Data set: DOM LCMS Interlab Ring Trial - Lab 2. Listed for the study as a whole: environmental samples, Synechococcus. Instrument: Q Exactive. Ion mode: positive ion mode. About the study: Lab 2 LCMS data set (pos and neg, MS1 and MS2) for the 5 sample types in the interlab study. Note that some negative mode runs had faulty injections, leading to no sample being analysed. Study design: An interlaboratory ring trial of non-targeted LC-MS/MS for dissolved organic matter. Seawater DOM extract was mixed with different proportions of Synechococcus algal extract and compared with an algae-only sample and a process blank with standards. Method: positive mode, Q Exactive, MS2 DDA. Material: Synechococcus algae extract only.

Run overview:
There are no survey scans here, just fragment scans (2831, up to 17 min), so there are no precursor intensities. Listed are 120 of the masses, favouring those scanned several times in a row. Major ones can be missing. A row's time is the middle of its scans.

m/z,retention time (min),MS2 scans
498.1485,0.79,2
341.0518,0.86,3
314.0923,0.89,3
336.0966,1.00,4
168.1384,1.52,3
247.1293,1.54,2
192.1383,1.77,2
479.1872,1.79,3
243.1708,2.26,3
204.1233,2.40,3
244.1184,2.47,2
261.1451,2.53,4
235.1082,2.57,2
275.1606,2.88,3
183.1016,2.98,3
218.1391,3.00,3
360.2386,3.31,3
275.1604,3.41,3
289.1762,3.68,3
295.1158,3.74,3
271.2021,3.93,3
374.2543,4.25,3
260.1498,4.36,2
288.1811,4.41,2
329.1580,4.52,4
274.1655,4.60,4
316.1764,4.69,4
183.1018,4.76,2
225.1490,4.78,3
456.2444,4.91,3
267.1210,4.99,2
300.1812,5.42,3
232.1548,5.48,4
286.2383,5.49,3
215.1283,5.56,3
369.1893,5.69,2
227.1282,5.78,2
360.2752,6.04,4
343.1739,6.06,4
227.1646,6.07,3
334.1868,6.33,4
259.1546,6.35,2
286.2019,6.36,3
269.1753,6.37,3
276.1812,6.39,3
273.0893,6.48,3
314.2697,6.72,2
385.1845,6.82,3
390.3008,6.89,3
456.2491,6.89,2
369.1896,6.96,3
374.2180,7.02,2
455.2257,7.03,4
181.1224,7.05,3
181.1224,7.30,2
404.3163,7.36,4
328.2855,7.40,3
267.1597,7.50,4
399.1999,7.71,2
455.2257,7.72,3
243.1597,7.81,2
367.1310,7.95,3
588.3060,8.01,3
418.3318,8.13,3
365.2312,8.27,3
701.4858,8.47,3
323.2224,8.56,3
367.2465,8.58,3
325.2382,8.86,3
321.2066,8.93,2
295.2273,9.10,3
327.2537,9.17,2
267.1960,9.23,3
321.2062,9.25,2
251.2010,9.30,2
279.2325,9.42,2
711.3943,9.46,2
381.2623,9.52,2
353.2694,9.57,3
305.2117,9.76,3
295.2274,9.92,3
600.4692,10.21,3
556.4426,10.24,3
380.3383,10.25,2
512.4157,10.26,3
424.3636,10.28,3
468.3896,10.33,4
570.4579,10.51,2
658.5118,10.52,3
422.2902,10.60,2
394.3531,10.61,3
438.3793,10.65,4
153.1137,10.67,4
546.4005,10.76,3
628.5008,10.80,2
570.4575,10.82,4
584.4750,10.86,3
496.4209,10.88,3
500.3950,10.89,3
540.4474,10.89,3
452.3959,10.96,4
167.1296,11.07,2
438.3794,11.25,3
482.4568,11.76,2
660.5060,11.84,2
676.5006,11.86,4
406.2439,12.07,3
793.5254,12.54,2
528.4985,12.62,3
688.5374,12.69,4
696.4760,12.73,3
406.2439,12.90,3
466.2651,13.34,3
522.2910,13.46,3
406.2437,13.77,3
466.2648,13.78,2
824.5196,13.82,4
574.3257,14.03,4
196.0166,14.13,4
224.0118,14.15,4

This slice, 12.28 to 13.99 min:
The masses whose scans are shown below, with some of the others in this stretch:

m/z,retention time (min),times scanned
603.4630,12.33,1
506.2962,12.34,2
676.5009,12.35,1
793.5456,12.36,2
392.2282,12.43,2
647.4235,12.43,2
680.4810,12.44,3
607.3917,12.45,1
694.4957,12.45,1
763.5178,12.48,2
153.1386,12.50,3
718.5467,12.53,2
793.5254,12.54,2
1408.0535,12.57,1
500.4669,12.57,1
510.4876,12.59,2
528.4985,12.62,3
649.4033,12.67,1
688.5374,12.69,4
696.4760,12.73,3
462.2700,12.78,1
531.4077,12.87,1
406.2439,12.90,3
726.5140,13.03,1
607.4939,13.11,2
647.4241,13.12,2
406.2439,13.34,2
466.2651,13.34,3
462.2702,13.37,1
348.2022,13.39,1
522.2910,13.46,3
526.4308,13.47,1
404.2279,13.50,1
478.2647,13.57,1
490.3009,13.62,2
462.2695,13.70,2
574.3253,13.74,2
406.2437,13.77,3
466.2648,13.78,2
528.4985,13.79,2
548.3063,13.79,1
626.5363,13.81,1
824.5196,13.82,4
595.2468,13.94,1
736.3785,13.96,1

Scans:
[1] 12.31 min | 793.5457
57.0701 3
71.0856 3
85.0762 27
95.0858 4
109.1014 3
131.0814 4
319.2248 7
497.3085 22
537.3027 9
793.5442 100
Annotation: Best ion formula, uncertain: C40H82KO12+. Another ion of the same compound would help confirm this.

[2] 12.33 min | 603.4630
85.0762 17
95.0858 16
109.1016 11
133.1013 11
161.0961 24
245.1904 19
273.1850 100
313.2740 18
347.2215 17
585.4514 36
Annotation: Best ion formula, uncertain: C37H63O6+.
Peak assignments: 95.0858 C7H11+; 109.1016 C8H13+; 133.1013 C10H13+; 161.0961 C11H13O+; 245.1904 C17H25O+; 273.1850 C18H25O2+; 313.2740 C19H37O3+; 347.2215 C21H31O4+; 585.4514 C37H61O5+

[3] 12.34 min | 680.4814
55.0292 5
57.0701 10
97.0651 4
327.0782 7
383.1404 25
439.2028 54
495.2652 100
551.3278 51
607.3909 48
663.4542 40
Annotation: Likely Tris(2,4-di-tert-butylphenyl)phosphate, CC(C)(C)c1ccc(OP(=O)(Oc2ccc(C(C)(C)C)cc2C(C)(C)C)Oc2ccc(C(C)(C)C)cc2C(C)(C)C)c(C(C)(C)C)c1 (C42H63O4P, [M+NH4]+). Class: Organic phosphoric acids and derivatives.
Structure candidates for C42H63O4P [M+NH4]+, most likely first: Tris(2,4-di-tert-butylphenyl)phosphate, CC(C)(C)c1ccc(OP(=O)(Oc2ccc(C(C)(C)C)cc2C(C)(C)C)Oc2ccc(C(C)(C)C)cc2C(C)(C)C)c(C(C)(C)C)c1 (83%); not listed (17%)
Peak assignments: 57.0701 C4H9+; 327.0782 C18H16O4P+; 383.1404 C22H24O4P+; 439.2028 C26H32O4P+; 495.2652 C30H40O4P+; 551.3278 C34H48O4P+; 607.3909 C38H56O4P+; 663.4542 C42H64O4P+

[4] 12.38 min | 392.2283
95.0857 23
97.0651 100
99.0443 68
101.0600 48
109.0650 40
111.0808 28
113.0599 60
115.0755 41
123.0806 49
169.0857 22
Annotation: Best ion formula, uncertain: C18H34NO8+.
Peak assignments: 95.0857 C7H11+; 97.0651 C6H9O+; 99.0443 C5H7O2+; 101.0600 C5H9O2+; 109.0650 C7H9O+; 111.0808 C7H11O+; 113.0599 C6H9O2+; 115.0755 C6H11O2+; 169.0857 C9H13O3+

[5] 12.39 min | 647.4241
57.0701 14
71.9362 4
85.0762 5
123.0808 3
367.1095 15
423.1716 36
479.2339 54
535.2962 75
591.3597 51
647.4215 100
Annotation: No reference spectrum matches. Formula: undetermined. Mass differences fit C4H8 to 591.3597. Fragments with one fitting formula: 85.0762 C4H9N2+, 57.0701 C4H9+.

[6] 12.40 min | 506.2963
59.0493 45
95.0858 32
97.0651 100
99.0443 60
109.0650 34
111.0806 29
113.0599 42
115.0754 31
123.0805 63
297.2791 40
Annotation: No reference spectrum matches. Ranked ion formulas (unconfirmed): C24H44NO10+, score 0.84. Top candidate: [M+NH4]+ of C24H40O10. Under C24H44NO10+: fragment formulas: 297.2791 C19H37O2+, 115.0754 C6H11O2+, 113.0599 C6H9O2+, 111.0806 C7H11O+, 109.0650 C7H9O+, 99.0443 C5H7O2+, 97.0651 C6H9O+, 95.0858 C7H11+, 59.0493 C3H7O+.

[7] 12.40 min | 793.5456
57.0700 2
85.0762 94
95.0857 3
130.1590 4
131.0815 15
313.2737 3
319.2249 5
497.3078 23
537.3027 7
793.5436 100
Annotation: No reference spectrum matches. Formula: undetermined. Fragments with one fitting formula: 131.0815 C5H11N2O2+, 85.0762 C4H9N2+.

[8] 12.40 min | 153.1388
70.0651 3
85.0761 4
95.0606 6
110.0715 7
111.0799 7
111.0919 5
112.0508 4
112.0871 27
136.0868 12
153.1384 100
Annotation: Best ion formula, uncertain: C9H17N2+.

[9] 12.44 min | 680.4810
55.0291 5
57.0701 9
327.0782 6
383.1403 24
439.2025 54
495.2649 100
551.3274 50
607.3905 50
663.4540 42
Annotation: Likely Tris(2,4-di-tert-butylphenyl)phosphate, CC(C)(C)c1ccc(OP(=O)(Oc2ccc(C(C)(C)C)cc2C(C)(C)C)Oc2ccc(C(C)(C)C)cc2C(C)(C)C)c(C(C)(C)C)c1 (C42H63O4P, [M+NH4]+). Class: Organic phosphoric acids and derivatives.
Structure candidates for C42H63O4P [M+NH4]+, most likely first: Tris(2,4-di-tert-butylphenyl)phosphate, CC(C)(C)c1ccc(OP(=O)(Oc2ccc(C(C)(C)C)cc2C(C)(C)C)Oc2ccc(C(C)(C)C)cc2C(C)(C)C)c(C(C)(C)C)c1 (85%); not listed (15%)
Peak assignments: 57.0701 C4H9+; 327.0782 C18H16O4P+; 383.1403 C22H24O4P+; 439.2025 C26H32O4P+; 495.2649 C30H40O4P+; 551.3274 C34H48O4P+; 607.3905 C38H56O4P+; 663.4540 C42H64O4P+

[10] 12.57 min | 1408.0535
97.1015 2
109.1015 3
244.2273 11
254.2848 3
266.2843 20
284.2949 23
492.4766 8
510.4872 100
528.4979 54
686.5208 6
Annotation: Best ion formula, uncertain: C76H147N2O20+.
Peak assignments: 244.2273 C14H30NO2+; 266.2843 C18H36N+; 284.2949 C18H38NO+; 492.4766 C32H62NO2+; 510.4872 C32H64NO3+

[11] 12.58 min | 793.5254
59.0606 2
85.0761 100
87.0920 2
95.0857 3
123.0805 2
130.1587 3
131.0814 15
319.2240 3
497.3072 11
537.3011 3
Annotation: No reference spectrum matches. Formula: undetermined. Fragments with one fitting formula: 131.0814 C5H11N2O2+, 85.0761 C4H9N2+.

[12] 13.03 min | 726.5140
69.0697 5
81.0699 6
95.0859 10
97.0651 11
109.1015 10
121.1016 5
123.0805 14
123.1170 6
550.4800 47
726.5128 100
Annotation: Tentatively Alpha-Galactouronosylceramide II, CCCCCCCCCCCCCCCC(O)C(COC1OC(C(=O)O)C(O)C(O)C1O)NC(=O)C(O)CCCCCCCCCCCC or a related isomer (C38H73NO10, [M+Na]+). Class: Sphingolipids. Another ion of the same compound would help confirm this.
Peak assignments: 69.0697 C5H9+; 81.0699 C6H9+; 95.0859 C7H11+; 97.0651 C6H9O+; 109.1015 C8H13+; 123.1170 C9H15+; 550.4800 C32H65NNaO4+; 726.5128 precursor

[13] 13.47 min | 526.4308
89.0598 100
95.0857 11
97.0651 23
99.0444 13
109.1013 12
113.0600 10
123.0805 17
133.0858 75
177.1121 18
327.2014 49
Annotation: Likely formula C27H56O8 ([M+NH4]+, ion C27H60NO8+). Class: Organooxygen compounds.
Structure candidates for C27H56O8 [M+NH4]+, most likely first: CCCCCCCCCCCCCOCCOCCOCCOCCOCCOCCOCCO (19%); CCCCCCCCCCCC(C)OCCOCCOCCOCCOCCOCCOCCO (in silico) (10%); not listed (71%)
Peak assignments: 95.0857 C7H11+; 97.0651 C6H9O+; 99.0444 C5H7O2+; 109.1013 C8H13+; 113.0600 C6H9O2+; 327.2014 C14H31O8+

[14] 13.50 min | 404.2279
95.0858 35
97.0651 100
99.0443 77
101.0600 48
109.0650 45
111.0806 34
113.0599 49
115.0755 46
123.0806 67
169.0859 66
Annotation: Likely formula C19H30O8 ([M+NH4]+, ion C19H34NO8+).
Peak assignments: 95.0858 C7H11+; 97.0651 C6H9O+; 99.0443 C5H7O2+; 101.0600 C5H9O2+; 109.0650 C7H9O+; 111.0806 C7H11O+; 113.0599 C6H9O2+; 115.0755 C6H11O2+; 169.0859 C9H13O3+

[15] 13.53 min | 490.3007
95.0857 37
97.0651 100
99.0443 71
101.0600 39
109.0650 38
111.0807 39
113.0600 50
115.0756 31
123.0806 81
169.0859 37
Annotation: Best ion formula, uncertain: C24H44NO9+.
Peak assignments: 95.0857 C7H11+; 97.0651 C6H9O+; 99.0443 C5H7O2+; 101.0600 C5H9O2+; 109.0650 C7H9O+; 111.0807 C7H11O+; 113.0600 C6H9O2+; 115.0756 C6H11O2+; 169.0859 C9H13O3+

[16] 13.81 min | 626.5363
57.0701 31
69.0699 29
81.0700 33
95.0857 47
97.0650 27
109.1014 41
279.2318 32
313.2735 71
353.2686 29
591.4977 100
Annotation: Likely formula C37H68O6 ([M+NH4]+, ion C37H72NO6+). Class: Glycerolipids.
Peak assignments: 57.0701 C4H9+; 69.0699 C5H9+; 81.0700 C6H9+; 95.0857 C7H11+; 97.0650 C6H9O+; 109.1014 C8H13+; 279.2318 C18H31O2+; 313.2735 C19H37O3+; 353.2686 C21H37O4+; 591.4977 C37H67O5+

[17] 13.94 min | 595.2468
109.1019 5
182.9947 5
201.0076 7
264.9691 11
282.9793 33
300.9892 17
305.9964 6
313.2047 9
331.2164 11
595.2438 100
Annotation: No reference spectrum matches. Formula: undetermined. Fragments with one fitting formula: 109.1019 C8H13+.

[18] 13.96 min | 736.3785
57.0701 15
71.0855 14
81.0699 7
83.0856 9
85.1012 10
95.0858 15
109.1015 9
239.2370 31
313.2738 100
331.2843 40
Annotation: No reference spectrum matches. Ranked ion formulas (unconfirmed): C34H58NO16+, score 0.15. Fragments with one fitting formula: 109.1015 C8H13+, 95.0858 C7H11+, 85.1012 C6H13+, 83.0856 C6H11+, 81.0699 C6H9+, 71.0855 C5H11+, 57.0701 C4H9+.

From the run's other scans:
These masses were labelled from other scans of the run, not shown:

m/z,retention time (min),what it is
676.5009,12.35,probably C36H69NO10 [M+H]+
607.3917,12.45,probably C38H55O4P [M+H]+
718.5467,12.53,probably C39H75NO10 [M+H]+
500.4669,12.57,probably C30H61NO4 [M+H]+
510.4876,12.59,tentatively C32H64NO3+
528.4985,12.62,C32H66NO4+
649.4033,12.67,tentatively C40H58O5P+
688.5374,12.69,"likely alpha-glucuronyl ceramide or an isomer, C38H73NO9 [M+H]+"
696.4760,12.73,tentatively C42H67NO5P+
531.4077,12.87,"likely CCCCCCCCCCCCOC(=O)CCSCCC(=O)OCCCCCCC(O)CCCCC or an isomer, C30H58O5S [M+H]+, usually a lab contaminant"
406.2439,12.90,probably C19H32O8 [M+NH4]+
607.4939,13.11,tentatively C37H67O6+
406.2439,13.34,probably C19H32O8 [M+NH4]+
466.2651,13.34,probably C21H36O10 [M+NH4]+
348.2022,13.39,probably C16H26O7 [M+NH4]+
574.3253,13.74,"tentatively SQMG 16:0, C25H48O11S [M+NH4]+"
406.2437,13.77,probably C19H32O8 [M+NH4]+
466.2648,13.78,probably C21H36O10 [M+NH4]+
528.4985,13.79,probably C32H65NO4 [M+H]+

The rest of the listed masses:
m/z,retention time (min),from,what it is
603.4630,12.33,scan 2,tentatively C37H63O6+
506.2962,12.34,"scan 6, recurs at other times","unlabelled (perhaps background, or a peak's tail)"
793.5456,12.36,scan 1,tentatively C40H82KO12+
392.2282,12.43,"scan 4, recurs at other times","tentatively C18H34NO8+ (perhaps background, or a peak's tail)"
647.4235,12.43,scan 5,unlabelled
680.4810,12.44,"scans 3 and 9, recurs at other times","likely Tris(2,4-di-tert-butylphenyl)phosphate, C42H63O4P [M+NH4]+, usually a lab contaminant (perhaps background, or a peak's tail)"
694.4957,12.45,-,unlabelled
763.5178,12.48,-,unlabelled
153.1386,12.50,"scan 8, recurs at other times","tentatively C9H17N2+ (perhaps background, or a peak's tail)"
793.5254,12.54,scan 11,unlabelled
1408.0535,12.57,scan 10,tentatively C76H147N2O20+
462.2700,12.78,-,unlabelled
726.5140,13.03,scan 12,"tentatively Alpha-Galactouronosylceramide II or an isomer, C38H73NO10 [M+Na]+"
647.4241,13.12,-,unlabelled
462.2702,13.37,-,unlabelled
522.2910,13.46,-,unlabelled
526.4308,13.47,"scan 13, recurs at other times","probably C27H56O8 [M+NH4]+ (perhaps background, or a peak's tail)"
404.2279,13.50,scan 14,probably C19H30O8 [M+NH4]+
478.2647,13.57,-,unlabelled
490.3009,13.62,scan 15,tentatively C24H44NO9+
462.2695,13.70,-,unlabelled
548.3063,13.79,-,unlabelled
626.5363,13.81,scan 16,probably C37H68O6 [M+NH4]+
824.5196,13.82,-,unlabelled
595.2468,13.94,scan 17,unlabelled
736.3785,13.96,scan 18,unlabelled